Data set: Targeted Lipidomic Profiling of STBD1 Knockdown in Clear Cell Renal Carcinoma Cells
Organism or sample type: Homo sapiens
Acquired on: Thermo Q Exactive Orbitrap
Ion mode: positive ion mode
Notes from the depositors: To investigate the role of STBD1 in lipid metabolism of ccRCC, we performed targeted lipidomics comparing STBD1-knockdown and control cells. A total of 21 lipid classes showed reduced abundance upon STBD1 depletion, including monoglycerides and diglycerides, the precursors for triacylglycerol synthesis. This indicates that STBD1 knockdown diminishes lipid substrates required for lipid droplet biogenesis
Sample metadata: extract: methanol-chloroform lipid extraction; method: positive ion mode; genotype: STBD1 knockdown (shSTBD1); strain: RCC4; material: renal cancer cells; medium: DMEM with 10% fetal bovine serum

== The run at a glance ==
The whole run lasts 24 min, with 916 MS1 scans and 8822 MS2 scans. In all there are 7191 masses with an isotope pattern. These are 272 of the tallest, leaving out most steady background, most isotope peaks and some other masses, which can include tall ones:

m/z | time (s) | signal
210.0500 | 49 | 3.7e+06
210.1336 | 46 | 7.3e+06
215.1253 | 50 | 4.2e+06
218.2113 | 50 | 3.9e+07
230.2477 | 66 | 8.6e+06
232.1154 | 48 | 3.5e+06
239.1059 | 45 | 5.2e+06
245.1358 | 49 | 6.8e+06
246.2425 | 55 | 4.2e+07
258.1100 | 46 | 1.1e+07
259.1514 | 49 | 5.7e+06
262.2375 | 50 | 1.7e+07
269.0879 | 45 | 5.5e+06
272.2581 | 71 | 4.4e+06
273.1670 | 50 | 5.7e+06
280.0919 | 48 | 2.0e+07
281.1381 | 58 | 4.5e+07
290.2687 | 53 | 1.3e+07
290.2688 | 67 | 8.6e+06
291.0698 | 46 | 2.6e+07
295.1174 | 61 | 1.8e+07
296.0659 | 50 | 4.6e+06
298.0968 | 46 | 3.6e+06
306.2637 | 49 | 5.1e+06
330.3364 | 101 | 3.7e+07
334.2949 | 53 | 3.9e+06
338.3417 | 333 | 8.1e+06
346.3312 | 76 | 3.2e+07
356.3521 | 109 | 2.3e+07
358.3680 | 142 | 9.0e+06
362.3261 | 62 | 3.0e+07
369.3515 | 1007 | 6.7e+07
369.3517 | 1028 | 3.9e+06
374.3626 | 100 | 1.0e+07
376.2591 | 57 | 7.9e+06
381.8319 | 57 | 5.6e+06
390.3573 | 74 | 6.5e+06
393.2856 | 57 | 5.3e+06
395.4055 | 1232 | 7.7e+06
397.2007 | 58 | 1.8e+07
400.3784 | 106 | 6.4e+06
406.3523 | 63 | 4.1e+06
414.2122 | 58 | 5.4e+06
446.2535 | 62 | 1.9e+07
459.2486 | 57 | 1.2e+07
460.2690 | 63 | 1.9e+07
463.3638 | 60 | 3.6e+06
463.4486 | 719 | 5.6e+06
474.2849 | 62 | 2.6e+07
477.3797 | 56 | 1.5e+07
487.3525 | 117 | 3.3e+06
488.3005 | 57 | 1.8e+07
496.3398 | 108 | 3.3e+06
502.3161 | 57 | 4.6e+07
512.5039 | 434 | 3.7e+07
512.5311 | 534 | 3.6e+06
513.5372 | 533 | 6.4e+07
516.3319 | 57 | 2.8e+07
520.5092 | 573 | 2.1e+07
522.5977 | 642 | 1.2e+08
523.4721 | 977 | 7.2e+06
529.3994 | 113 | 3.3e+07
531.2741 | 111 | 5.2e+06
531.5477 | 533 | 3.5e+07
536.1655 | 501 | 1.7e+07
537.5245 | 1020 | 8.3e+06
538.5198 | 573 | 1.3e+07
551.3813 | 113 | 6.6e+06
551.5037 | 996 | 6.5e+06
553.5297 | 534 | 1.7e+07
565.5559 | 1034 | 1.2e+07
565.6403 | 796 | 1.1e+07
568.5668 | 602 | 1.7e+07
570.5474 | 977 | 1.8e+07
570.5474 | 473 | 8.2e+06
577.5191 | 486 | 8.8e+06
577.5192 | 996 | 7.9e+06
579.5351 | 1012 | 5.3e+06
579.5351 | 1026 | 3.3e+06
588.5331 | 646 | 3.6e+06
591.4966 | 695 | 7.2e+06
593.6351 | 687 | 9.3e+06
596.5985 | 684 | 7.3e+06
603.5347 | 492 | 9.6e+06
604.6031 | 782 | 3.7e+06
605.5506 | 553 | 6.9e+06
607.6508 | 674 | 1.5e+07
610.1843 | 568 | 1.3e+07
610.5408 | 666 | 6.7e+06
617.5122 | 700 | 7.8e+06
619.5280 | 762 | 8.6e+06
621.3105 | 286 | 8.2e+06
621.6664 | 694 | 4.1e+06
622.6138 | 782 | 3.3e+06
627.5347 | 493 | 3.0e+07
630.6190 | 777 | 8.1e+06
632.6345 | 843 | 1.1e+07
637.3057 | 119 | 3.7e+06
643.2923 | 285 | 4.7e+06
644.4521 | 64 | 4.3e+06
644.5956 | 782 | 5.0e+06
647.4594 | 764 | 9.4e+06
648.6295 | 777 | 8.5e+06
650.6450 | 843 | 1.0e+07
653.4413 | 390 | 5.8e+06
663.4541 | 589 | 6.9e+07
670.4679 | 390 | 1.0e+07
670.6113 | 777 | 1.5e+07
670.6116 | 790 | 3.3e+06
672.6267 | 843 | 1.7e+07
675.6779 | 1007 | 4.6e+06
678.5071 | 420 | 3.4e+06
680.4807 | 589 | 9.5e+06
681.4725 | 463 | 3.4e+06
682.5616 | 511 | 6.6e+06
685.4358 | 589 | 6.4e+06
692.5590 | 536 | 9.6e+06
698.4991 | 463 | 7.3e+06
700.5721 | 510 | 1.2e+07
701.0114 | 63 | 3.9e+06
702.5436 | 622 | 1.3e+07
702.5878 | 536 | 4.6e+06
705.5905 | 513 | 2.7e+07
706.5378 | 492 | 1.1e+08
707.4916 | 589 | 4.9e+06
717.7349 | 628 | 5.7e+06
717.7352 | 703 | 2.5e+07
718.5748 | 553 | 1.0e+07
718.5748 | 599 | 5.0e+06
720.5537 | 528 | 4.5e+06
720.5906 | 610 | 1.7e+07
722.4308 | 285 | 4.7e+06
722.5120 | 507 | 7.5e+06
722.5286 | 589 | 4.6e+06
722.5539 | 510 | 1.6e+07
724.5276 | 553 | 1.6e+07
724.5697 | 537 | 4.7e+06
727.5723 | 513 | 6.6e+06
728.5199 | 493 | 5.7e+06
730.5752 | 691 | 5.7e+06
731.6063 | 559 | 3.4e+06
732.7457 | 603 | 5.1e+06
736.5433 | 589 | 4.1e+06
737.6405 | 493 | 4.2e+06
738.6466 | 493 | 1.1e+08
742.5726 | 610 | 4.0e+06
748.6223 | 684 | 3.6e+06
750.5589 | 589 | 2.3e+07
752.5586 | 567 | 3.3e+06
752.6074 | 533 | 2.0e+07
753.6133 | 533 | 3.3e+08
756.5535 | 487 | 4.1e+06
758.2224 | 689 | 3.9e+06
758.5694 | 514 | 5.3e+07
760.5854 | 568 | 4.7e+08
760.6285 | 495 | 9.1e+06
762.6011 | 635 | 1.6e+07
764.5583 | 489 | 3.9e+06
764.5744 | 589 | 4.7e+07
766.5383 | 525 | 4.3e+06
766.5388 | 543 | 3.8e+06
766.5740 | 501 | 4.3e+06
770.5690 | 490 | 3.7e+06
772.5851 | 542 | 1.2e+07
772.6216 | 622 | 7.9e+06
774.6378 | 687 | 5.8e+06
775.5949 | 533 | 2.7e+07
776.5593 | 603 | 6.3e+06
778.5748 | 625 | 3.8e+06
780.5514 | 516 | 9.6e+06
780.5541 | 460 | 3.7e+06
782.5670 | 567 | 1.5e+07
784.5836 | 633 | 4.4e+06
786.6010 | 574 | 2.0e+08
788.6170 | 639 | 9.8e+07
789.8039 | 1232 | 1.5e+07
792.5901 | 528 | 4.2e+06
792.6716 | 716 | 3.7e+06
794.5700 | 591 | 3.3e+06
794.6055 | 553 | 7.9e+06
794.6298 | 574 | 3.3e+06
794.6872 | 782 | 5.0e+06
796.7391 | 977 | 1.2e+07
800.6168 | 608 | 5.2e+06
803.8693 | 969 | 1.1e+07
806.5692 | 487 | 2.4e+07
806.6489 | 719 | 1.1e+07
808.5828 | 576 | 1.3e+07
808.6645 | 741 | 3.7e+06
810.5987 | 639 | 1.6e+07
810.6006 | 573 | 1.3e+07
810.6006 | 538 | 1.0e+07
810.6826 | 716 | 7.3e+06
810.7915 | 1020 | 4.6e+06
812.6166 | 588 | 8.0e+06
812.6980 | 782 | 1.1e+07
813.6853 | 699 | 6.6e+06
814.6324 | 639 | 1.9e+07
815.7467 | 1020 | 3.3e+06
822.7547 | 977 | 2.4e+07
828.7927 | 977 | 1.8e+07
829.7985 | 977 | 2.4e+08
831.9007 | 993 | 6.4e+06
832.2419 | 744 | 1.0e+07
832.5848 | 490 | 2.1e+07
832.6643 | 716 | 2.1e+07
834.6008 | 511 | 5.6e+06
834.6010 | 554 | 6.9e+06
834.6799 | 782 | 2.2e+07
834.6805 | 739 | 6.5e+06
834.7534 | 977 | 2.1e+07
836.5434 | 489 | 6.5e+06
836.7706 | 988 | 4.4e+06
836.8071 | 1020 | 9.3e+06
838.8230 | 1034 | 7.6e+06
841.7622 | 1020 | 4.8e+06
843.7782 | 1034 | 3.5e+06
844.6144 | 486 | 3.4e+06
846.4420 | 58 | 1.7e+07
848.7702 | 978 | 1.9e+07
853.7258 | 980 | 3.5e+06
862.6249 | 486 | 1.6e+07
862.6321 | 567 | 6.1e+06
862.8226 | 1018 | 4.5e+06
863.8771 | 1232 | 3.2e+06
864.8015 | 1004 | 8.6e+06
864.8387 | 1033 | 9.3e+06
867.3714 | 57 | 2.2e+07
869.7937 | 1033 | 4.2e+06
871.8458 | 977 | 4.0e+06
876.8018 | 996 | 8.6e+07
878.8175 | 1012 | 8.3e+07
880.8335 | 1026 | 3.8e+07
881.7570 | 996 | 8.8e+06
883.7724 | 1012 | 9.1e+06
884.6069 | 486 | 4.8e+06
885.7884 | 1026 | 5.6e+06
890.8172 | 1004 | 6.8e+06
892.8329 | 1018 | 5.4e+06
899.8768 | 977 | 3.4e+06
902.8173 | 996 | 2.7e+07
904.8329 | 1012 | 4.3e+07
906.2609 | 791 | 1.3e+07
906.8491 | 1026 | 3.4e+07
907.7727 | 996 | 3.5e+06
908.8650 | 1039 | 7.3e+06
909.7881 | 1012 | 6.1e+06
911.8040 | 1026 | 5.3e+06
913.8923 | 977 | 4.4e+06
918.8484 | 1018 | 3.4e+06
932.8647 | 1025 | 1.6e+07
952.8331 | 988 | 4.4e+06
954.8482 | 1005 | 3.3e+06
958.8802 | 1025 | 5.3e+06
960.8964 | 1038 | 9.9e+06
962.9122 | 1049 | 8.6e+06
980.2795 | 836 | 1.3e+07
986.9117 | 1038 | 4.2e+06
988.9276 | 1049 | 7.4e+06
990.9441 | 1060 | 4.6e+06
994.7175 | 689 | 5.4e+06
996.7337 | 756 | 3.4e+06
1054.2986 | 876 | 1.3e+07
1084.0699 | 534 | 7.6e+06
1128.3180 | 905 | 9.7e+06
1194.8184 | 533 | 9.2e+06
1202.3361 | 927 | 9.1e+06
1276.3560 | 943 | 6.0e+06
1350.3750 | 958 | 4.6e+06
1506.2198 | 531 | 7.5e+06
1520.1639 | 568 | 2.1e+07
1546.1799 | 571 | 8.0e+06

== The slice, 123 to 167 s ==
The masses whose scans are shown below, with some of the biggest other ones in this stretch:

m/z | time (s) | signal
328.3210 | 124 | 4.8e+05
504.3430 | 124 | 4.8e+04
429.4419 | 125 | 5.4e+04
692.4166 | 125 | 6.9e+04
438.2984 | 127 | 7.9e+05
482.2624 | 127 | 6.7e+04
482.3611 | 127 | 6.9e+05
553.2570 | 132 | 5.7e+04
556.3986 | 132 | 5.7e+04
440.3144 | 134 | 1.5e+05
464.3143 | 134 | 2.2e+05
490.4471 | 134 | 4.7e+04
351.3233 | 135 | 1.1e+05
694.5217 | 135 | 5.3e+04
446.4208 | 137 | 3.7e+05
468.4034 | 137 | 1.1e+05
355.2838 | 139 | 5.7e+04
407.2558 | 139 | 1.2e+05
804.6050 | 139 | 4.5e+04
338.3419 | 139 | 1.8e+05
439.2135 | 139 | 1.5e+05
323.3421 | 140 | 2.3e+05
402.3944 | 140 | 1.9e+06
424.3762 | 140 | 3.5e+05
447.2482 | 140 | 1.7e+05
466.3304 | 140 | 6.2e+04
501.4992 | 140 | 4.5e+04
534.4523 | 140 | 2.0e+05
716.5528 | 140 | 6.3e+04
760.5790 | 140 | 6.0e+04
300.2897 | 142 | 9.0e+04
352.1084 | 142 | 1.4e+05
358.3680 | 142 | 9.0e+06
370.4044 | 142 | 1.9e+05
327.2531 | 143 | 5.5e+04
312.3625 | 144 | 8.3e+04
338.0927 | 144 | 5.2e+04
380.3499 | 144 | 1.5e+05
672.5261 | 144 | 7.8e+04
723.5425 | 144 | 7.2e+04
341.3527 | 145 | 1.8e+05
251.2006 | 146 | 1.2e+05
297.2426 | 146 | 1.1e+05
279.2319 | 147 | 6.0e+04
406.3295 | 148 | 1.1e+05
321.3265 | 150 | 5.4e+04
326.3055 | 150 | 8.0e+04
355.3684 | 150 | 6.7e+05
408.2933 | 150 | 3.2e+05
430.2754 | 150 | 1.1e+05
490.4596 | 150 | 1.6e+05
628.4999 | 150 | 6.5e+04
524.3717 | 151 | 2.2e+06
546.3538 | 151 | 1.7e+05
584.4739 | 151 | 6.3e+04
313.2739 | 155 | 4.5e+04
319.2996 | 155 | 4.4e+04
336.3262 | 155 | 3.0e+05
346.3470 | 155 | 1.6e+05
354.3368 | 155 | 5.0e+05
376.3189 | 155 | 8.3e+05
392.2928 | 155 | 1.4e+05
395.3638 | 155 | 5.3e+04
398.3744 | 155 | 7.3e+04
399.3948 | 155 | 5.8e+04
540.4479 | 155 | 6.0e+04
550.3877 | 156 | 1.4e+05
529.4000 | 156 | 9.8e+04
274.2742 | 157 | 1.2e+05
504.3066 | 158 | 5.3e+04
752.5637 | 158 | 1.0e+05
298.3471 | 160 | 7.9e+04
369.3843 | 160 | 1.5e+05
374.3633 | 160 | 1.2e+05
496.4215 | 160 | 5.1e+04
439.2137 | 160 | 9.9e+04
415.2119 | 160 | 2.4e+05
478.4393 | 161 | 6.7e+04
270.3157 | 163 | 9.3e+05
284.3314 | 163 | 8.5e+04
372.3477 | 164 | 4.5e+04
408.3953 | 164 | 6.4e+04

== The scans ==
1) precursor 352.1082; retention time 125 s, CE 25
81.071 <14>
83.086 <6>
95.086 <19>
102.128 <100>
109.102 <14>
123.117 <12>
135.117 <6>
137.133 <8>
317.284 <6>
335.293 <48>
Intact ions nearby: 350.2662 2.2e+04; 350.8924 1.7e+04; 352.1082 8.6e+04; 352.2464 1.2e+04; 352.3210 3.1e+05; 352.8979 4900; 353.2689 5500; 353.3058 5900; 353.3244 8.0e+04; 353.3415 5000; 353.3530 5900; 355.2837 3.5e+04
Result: Small ions: 137.133 C10H17+, 123.117 C9H15+, 109.102 C8H13+, 102.128 C6H16N+, 95.086 C7H11+, 83.086 C6H11+, 81.071 C6H9+. The spectrum may be mixed.

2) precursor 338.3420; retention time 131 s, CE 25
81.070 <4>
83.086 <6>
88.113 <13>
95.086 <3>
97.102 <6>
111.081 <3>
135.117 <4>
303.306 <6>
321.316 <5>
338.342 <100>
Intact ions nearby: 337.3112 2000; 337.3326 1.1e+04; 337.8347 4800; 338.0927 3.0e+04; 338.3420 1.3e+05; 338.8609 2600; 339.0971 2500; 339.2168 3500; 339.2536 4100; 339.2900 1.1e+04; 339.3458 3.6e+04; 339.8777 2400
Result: Probably FA 22:1 amide, C22H43NO, as [M+H]+. Estimated probability 0.81.
Peaks: m/z 81.070 C6H9+ | m/z 83.086 C6H11+ | m/z 88.113 C5H14N+ | m/z 95.086 C7H11+ | m/z 97.102 C7H13+ | m/z 111.081 C7H11O+ | m/z 135.117 C10H15+ | m/z 303.306 C22H39+ loss of H2O + NH3 | m/z 321.316 C22H41O+ loss of NH3 | m/z 338.342 precursor

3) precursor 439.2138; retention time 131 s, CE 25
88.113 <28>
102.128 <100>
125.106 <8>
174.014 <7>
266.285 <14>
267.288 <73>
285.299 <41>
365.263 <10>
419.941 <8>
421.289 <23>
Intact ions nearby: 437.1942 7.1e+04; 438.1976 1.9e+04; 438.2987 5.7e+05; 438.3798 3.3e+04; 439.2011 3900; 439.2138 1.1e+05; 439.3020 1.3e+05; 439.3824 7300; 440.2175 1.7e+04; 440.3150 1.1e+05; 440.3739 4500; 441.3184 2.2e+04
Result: Small ions: 102.128 C6H16N+, 88.113 C5H14N+. The spectrum may be mixed.

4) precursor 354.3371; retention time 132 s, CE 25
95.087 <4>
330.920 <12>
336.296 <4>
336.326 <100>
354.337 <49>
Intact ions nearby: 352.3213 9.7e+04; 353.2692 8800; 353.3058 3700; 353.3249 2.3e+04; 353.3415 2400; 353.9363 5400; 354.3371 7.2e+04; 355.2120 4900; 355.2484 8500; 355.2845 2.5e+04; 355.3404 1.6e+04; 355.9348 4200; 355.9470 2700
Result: Composition C22H44NO2+; not identified further. A better scan would help confirm this.

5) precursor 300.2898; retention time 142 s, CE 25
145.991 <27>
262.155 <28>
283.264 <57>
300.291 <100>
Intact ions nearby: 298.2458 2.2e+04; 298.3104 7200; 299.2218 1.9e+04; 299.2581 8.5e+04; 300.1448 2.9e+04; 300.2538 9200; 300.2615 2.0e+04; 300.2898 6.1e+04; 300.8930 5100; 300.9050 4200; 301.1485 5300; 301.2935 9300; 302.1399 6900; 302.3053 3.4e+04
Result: Composition C18H38NO2+; not identified further. Estimated probability 0.99.
Peaks: m/z 283.264 C18H35O2+ loss of NH3 | m/z 300.291 precursor

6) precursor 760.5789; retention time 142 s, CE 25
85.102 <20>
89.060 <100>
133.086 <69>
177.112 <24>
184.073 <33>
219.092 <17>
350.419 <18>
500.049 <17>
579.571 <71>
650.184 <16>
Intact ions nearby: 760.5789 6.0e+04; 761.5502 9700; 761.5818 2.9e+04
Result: Small ions: 89.060 C4H9O2+, 85.102 C6H13+. Possible markers: 89.060 (polyethylene glycol unit).

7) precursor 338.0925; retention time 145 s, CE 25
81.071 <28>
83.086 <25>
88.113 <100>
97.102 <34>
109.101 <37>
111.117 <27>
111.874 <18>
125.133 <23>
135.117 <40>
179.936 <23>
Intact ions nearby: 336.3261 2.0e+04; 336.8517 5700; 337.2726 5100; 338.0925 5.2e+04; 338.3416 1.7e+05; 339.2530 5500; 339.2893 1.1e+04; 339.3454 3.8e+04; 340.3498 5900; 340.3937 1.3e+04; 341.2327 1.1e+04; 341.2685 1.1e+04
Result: Small ions: 135.117 C10H15+, 125.133 C9H17+, 111.117 C8H15+, 109.101 C8H13+, 97.102 C7H13+, 88.113 C5H14N+, 83.086 C6H11+, 81.071 C6H9+. The spectrum may be mixed.

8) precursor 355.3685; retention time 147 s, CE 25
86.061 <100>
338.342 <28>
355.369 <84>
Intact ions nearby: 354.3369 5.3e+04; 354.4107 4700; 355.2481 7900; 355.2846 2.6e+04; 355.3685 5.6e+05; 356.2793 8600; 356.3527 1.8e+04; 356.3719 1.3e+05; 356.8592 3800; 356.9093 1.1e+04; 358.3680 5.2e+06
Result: Ion C22H47N2O+, likely [M+H]+ of C22H46N2O; structure open. Estimated probability 0.75.
Peaks: m/z 86.061 C4H8NO+ | m/z 355.369 precursor
Possible structures for C22H46N2O [M+H]+ (probability): 19% CCCCCCCCCCCCCCCCCCNCCCC(N)=O (in silico) | 13% 4-amino-N-octadecylbutanamide, CCCCCCCCCCCCCCCCCCNC(=O)CCCN | 68% not listed

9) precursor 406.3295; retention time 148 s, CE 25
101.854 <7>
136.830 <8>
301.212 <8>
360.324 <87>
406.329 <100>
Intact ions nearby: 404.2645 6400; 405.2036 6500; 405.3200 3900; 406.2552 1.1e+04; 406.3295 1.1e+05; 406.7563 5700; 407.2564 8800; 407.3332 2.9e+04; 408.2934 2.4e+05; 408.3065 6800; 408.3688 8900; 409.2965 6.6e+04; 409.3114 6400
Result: Ion formula probably C23H45NNaO3+.

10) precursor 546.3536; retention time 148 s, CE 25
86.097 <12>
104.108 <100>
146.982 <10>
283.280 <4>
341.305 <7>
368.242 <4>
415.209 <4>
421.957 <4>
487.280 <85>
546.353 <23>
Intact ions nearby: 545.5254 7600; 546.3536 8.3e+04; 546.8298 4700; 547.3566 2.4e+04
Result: Lipid LPC 18:0 (C26H54NO7P, [M+Na]+), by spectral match.
Peaks: m/z 86.097 C5H12N+ | m/z 104.108 C5H14NO+ | m/z 146.982 C2H5NaO4P+ | m/z 546.353 precursor

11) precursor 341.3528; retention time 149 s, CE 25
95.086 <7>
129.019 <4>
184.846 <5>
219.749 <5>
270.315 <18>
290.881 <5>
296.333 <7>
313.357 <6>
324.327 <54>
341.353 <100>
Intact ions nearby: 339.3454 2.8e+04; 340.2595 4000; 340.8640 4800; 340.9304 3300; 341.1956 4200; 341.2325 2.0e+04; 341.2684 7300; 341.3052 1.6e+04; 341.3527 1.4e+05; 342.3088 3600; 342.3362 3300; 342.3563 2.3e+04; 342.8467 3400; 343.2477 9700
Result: Composition C21H45N2O+; not identified further. A better scan would help confirm this. Estimated probability 0.96.
Peaks: m/z 95.086 C7H11+ | m/z 296.333 C20H42N+ loss of CH3NO | m/z 324.327 C21H42NO+ loss of NH3 | m/z 341.353 precursor
Possible structures for C21H44N2O [M+H]+ (probability): 8% 3-amino-N-octadecylpropanamide, CCCCCCCCCCCCCCCCCCNC(=O)CCN | 5% 3-amino-N-(16-methylheptadecyl)propanamide, CC(C)CCCCCCCCCCCCCCCNC(=O)CCN | 87% not listed

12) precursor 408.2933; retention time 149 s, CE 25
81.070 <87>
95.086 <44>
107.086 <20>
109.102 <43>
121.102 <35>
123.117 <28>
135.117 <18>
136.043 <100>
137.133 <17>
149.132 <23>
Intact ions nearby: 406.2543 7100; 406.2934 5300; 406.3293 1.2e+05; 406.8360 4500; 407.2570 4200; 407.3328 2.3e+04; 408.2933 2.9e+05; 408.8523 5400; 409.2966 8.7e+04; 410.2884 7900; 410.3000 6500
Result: Ion C24H42NO2S+, likely [M+H]+ of C24H41NO2S; structure open. Estimated probability 0.94.
Peaks: m/z 81.070 C6H9+ | m/z 95.086 C7H11+ | m/z 107.086 C8H11+ | m/z 109.102 C8H13+ | m/z 121.102 C9H13+ | m/z 123.117 C9H15+ | m/z 135.117 C10H15+ | m/z 136.043 C4H10NO2S+ | m/z 137.133 C10H17+
Possible structures for C24H41NO2S [M+H]+ (probability): 37% COC(=O)C(N)CSCC=C(C)CCC=C(C)CCC=C(C)CCC=C(C)C | 4% COC(=O)C(CS)NCC=C(C)CCC=C(C)CCC=C(C)CCC=C(C)C | 3% COC(=O)C(N)CSC(C=C(C)CCC=C(C)C)CC=C(C)CCC=C(C)C | 56% not listed

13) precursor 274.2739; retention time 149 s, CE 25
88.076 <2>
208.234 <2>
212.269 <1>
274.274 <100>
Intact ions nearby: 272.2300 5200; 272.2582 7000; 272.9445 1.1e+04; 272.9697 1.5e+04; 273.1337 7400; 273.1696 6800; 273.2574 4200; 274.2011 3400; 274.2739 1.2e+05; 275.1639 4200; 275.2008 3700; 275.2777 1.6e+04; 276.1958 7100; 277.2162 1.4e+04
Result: Composition C16H36NO2+; not identified further.

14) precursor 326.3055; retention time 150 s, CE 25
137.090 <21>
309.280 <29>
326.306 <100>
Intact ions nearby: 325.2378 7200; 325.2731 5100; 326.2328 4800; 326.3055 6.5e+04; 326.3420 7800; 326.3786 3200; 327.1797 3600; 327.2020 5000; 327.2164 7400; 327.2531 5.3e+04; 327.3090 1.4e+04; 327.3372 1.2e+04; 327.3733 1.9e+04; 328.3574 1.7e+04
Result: Composition C20H40NO2+; not identified further. A better scan would help confirm this. Estimated probability 0.97.
Peaks: m/z 309.280 C20H37O2+ loss of NH3 | m/z 326.306 precursor

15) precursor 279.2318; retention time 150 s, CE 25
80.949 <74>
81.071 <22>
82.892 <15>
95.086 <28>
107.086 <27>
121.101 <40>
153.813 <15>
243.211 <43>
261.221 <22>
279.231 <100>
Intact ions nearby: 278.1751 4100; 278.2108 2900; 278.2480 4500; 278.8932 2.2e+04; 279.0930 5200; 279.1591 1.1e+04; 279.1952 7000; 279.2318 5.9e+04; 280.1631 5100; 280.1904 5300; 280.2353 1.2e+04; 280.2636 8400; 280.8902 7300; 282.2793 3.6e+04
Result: Neutral losses: 2 H2O to 243.211. Small ions: 121.101 C9H13+, 107.086 C8H11+, 95.086 C7H11+, 81.071 C6H9+.

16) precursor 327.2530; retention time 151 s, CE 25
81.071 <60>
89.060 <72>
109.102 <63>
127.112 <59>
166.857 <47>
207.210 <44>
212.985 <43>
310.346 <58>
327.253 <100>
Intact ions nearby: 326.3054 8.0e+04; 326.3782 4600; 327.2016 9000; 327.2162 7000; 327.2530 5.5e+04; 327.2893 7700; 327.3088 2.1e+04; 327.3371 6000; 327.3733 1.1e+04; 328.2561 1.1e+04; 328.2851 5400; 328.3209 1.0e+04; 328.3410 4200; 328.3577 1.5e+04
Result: Ion formula probably C19H35O4+. The spectrum may be mixed.
Peaks: m/z 81.071 C6H9+ | m/z 109.102 C8H13+ | m/z 127.112 C8H15O+ | m/z 327.253 precursor

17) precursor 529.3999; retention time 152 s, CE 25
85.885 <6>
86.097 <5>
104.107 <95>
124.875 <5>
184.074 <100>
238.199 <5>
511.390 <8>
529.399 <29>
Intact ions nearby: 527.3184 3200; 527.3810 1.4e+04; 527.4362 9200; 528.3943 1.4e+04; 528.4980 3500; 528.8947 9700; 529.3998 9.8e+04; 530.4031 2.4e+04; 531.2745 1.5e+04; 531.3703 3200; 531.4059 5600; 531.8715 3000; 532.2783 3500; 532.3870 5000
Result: Formula candidates: C32H53N2O4+ 0.87. If C32H53N2O4+: assigned product ions: 104.107 C5H14NO+, 86.097 C5H12N+.

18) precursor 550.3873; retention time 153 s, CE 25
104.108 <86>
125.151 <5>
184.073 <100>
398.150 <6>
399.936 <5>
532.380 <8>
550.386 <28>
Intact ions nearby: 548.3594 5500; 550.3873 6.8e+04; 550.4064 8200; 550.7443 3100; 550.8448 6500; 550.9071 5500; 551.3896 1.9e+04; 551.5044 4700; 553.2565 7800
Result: Fragments are those of a lysophosphatidylcholine. Mass fits LPC 20:1, C28H56NO7P, as [M+H]+. Double-bond position and branching are not determined.
Peaks: m/z 104.108 C5H14NO+ | m/z 184.073 C5H15NO4P+ | m/z 532.380 C28H55NO6P+ loss of H2O | m/z 550.386 precursor

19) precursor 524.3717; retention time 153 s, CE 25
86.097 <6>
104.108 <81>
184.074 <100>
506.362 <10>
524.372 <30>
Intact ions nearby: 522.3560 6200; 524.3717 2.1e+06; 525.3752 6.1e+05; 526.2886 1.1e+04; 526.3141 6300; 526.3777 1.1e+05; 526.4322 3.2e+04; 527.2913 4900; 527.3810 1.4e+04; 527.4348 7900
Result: Appears at about the same time as scan 10, and together they fit one molecule, C26H54NO7P, as [M+Na]+ there and [M+H]+ here. [M+H]+ of LPC 18:0, C26H54NO7P (rule-based lipid annotation).
Peaks: m/z 86.097 C5H12N+ | m/z 104.108 C5H14NO+ | m/z 184.074 C5H15NO4P+ | m/z 506.362 C26H53NO6P+ loss of H2O | m/z 524.372 precursor

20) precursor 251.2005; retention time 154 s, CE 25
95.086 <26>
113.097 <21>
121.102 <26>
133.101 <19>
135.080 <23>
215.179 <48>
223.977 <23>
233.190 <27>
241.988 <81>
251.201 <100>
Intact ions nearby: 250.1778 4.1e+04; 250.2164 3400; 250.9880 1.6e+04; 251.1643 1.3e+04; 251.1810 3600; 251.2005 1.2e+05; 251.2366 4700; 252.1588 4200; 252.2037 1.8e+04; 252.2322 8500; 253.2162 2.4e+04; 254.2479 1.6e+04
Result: Composition C16H27O2+; not identified further. Estimated probability 0.91.
Peaks: m/z 95.086 C7H11+ | m/z 113.097 C7H13O+ | m/z 121.102 C9H13+ | m/z 133.101 C10H13+ | m/z 135.080 C9H11O+ | m/z 233.190 C16H25O+ loss of H2O | m/z 251.201 precursor

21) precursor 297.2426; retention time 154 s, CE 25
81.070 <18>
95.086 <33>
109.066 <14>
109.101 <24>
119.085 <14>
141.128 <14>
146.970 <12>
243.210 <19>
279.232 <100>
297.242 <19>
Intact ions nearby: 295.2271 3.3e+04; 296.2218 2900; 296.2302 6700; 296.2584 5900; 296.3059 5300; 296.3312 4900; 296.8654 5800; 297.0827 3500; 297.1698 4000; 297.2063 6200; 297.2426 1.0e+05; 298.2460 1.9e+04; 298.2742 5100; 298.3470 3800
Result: Composition C18H33O3+; not identified further. A better scan would help confirm this.

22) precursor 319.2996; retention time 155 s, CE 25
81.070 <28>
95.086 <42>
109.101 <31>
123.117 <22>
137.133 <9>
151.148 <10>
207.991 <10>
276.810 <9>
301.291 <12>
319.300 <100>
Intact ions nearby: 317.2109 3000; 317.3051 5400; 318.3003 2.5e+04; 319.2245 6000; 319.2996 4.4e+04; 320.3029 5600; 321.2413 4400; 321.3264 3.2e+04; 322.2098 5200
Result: Composition C22H39O+; not identified further. Estimated probability 1.00.
Peaks: m/z 81.070 C6H9+ | m/z 95.086 C7H11+ | m/z 109.101 C8H13+ | m/z 123.117 C9H15+ | m/z 137.133 C10H17+ | m/z 151.148 C11H19+ | m/z 301.291 C22H37+ loss of H2O | m/z 319.300 precursor

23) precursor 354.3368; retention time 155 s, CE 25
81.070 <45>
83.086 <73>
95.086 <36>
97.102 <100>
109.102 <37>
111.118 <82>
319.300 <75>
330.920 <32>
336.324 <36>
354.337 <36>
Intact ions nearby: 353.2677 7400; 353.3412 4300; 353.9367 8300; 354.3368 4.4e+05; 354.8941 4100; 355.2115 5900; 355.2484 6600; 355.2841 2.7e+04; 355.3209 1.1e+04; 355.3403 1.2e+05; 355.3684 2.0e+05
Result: Composition C22H44NO2+; not identified further. Estimated probability 0.98.
Peaks: m/z 81.070 C6H9+ | m/z 83.086 C6H11+ | m/z 95.086 C7H11+ | m/z 97.102 C7H13+ | m/z 109.102 C8H13+ | m/z 111.118 C8H15+ | m/z 319.300 C22H39O+ loss of H2O + NH3 | m/z 354.337 precursor

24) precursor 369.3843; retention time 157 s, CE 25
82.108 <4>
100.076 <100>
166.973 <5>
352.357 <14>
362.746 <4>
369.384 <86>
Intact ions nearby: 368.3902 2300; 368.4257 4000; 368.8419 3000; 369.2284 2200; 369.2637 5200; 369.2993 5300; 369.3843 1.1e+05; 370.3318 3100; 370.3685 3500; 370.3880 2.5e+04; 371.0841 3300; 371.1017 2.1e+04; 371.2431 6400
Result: Composition C23H49N2O+; not identified further. Estimated probability 0.92.
Peaks: m/z 100.076 C5H10NO+ | m/z 369.384 precursor
Possible structures for C23H48N2O [M+H]+ (probability): 12% N-[2-[heptadecyl(methyl)amino]ethyl]-N-methylacetamide, CCCCCCCCCCCCCCCCCN(C)CCN(C)C(C)=O | 88% not listed

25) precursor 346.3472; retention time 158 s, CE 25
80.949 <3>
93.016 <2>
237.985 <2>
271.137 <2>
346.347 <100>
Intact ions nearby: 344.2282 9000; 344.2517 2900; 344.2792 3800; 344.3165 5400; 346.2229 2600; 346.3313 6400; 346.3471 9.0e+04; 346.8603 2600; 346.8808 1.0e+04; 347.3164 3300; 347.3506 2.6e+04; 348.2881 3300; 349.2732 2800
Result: Ion formula probably C24H44N+. A better scan would help confirm this.

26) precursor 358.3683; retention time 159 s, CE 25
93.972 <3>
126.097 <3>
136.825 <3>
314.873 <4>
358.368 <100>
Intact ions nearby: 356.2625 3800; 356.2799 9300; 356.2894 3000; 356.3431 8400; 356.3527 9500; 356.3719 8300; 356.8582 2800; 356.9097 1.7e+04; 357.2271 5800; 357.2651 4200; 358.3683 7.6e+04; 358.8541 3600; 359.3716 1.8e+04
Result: Ion formula probably C22H48NO2+.

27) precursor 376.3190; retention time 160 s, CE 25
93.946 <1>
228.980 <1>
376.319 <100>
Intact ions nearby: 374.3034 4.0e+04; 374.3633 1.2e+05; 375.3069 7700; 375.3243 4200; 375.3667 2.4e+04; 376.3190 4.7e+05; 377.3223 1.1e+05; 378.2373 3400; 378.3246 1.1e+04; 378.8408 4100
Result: This mass peaks at the same time as that of scan 4, and the two masses fit one molecule, C22H43NO2, as [M+H]+ there and [M+Na]+ here. So this ion is probably C22H43NNaO2+.

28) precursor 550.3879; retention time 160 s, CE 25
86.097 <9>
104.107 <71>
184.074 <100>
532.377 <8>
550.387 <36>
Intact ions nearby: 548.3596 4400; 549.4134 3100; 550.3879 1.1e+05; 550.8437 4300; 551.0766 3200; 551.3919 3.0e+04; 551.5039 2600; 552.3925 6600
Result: Probably LPC 20:1, C28H56NO7P, as [M+H]+. Estimated probability 0.90.
Peaks: m/z 86.097 C5H12N+ | m/z 104.107 C5H14NO+ | m/z 184.074 C5H15NO4P+ | m/z 532.377 C28H55NO6P+ loss of H2O | m/z 550.387 precursor

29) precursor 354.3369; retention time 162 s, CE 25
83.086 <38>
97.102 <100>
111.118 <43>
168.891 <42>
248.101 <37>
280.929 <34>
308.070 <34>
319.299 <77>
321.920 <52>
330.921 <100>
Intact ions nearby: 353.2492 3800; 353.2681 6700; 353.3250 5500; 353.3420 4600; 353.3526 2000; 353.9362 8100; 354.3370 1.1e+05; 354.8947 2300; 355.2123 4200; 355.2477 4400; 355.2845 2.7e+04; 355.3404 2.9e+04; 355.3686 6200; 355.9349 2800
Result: Ion formula probably C22H44NO2+. Some main peaks are unassigned, so the spectrum may be mixed.

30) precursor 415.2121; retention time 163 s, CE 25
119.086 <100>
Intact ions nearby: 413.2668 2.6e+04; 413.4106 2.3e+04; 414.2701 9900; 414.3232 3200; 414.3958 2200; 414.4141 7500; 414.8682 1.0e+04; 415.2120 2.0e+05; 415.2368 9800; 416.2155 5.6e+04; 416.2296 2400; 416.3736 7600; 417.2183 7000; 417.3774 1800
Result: [M+H]+ of C24H30O6; a weak lead is Dimethyldibenzylidene sorbitol, Cc1ccc(C2OC3COC(c4ccc(C)c(C)c4)OC3C(C(O)CO)O2)cc1C or something close to it. Estimated probability 0.59.
Peaks: m/z 119.086 C9H11+
Possible structures for C24H30O6 [M+H]+ (probability): 48% Dimethyldibenzylidene sorbitol, Cc1ccc(C2OC3COC(c4ccc(C)c(C)c4)OC3C(C(O)CO)O2)cc1C | 9% CCc1ccc(C2OC3COC(c4ccc(CC)cc4)OC3C(C(O)CO)O2)cc1 | 43% not listed

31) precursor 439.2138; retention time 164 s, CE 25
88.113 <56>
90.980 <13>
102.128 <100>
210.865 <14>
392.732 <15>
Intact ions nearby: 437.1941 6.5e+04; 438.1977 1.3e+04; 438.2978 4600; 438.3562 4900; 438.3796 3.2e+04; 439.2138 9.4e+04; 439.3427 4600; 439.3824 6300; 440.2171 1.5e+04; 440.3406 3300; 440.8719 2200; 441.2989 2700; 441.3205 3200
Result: Small ions: 102.128 C6H16N+, 88.113 C5H14N+.

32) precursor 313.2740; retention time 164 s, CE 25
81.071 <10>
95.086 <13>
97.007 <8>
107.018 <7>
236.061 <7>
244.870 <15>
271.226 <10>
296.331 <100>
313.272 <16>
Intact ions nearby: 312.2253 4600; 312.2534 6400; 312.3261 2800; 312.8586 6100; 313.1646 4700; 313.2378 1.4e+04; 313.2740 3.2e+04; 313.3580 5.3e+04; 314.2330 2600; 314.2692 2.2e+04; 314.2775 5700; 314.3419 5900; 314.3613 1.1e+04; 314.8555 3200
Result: Ion formula probably C19H37O3+. A better scan would help confirm this. Some main peaks are unassigned, so the spectrum may be mixed. The spectrum may be mixed.

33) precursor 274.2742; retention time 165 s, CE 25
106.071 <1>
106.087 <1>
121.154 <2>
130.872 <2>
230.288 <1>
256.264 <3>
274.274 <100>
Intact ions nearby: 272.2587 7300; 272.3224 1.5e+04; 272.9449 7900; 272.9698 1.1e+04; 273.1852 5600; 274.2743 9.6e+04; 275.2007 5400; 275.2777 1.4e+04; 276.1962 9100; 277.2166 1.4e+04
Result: Composition C16H36NO2+; not identified further.

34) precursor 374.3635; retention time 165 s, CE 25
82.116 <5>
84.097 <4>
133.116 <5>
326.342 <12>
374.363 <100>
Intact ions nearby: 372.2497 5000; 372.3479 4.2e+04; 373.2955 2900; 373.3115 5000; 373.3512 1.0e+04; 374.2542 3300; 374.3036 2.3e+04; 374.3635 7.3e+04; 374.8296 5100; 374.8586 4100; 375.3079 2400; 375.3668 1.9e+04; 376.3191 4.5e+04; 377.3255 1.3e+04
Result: Ion formula probably C22H48NO3+. A better scan would help confirm this.

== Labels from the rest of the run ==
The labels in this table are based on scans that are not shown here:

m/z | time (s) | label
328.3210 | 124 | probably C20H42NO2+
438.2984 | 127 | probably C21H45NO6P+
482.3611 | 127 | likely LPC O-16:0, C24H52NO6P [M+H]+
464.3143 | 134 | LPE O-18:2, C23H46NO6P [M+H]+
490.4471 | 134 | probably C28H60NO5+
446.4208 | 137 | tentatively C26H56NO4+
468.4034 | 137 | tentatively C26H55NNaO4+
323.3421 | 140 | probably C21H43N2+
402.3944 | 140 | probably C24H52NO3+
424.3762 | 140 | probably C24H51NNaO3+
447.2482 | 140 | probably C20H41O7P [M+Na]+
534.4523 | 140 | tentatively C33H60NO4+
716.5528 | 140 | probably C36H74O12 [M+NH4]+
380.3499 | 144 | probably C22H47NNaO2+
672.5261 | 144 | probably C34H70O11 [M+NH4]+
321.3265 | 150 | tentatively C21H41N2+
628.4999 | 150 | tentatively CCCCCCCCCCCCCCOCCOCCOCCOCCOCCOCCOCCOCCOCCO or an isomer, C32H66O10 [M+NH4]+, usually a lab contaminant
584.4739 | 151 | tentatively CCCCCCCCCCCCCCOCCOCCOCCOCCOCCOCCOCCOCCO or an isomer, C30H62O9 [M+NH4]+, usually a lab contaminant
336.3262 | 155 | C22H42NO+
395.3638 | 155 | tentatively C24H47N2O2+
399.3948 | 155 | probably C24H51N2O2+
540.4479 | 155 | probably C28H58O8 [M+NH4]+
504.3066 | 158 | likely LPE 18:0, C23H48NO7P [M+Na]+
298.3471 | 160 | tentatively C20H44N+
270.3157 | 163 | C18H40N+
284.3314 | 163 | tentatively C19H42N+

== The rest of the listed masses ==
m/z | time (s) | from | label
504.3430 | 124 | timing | probably [M+Na]+ of the molecule that gives 482.3611 (likely LPC O-16:0)
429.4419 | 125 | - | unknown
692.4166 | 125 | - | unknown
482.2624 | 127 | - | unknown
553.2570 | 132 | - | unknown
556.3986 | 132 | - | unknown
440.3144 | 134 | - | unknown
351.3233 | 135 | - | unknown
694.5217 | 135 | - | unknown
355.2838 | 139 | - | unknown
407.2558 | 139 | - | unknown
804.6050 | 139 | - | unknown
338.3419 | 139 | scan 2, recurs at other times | likely FA 22:1 amide, C22H43NO [M+H]+, usually a lab contaminant (perhaps background, or a peak's tail)
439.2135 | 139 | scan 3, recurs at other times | unknown (perhaps background, or a peak's tail)
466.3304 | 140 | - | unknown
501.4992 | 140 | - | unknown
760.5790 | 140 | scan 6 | unknown
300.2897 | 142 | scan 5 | C18H38NO2+
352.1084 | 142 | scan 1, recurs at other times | unknown (perhaps background, or a peak's tail)
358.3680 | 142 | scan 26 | tentatively C22H48NO2+
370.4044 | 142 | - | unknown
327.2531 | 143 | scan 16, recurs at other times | tentatively C19H35O4+ (the spectrum may be mixed) (perhaps background, or a peak's tail)
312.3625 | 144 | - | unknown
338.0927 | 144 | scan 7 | unknown
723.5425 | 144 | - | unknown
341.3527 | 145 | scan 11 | probably C21H45N2O+
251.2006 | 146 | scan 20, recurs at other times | C16H27O2+ (perhaps background, or a peak's tail)
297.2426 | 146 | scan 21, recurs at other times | probably C18H33O3+ (perhaps background, or a peak's tail)
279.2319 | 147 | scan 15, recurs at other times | unknown (perhaps background, or a peak's tail)
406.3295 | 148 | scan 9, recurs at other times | tentatively C23H45NNaO3+ (perhaps background, or a peak's tail)
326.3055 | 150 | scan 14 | probably C20H40NO2+
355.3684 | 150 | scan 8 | probably C22H46N2O [M+H]+
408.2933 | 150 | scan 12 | probably C24H41NO2S [M+H]+
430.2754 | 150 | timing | probably [M+Na]+ of the molecule that gives 408.2933 (C24H41NO2S)
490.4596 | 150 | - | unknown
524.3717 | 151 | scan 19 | LPC 18:0, C26H54NO7P [M+H]+
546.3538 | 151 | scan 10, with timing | probably [M+Na]+ of the molecule that gives 524.3717 (LPC 18:0)
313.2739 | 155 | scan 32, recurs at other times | tentatively C19H37O3+ (the spectrum may be mixed) (perhaps background, or a peak's tail)
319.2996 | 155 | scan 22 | C22H39O+
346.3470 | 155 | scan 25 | tentatively C24H44N+
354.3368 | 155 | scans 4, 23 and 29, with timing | probably [M+H]+ of the molecule that gives 376.3189 (tentatively C22H43NO2)
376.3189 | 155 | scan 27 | tentatively C22H43NNaO2+, which with 354.3368 and 392.2928 fits [M+Na]+ of C22H43NO2
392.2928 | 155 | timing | probably [M+K]+ of the molecule that gives 376.3189 (tentatively C22H43NO2)
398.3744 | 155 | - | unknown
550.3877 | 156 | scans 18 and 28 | LPC 20:1, C28H56NO7P [M+H]+
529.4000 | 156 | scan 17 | unknown
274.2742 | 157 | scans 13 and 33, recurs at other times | probably C16H36NO2+ (perhaps background, or a peak's tail)
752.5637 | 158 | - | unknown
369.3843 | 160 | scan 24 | C23H49N2O+
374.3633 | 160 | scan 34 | tentatively C22H48NO3+
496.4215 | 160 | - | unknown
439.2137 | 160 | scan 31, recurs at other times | unknown (perhaps background, or a peak's tail)
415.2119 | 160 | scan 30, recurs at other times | tentatively Dimethyldibenzylidene sorbitol or an isomer, C24H30O6 [M+H]+ (perhaps background, or a peak's tail)
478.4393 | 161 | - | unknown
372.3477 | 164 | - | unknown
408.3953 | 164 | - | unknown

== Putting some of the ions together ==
- At 127 s, 2 masses probably come from one molecule, likely LPC O-16:0 (C24H52NO6P): 482.3611 [M+H]+ and 504.3430 [M+Na]+.
- At 150 s, 2 masses probably come from one molecule, C24H41NO2S: 408.2933 [M+H]+ and 430.2754 [M+Na]+.
- At 151 s, 2 masses probably come from one molecule, LPC 18:0 (C26H54NO7P): 524.3717 [M+H]+ and 546.3538 [M+Na]+.
- At 155 s, 3 masses probably come from one molecule, C22H43NO2: 376.3189 [M+Na]+, 354.3368 [M+H]+ and 392.2928 [M+K]+.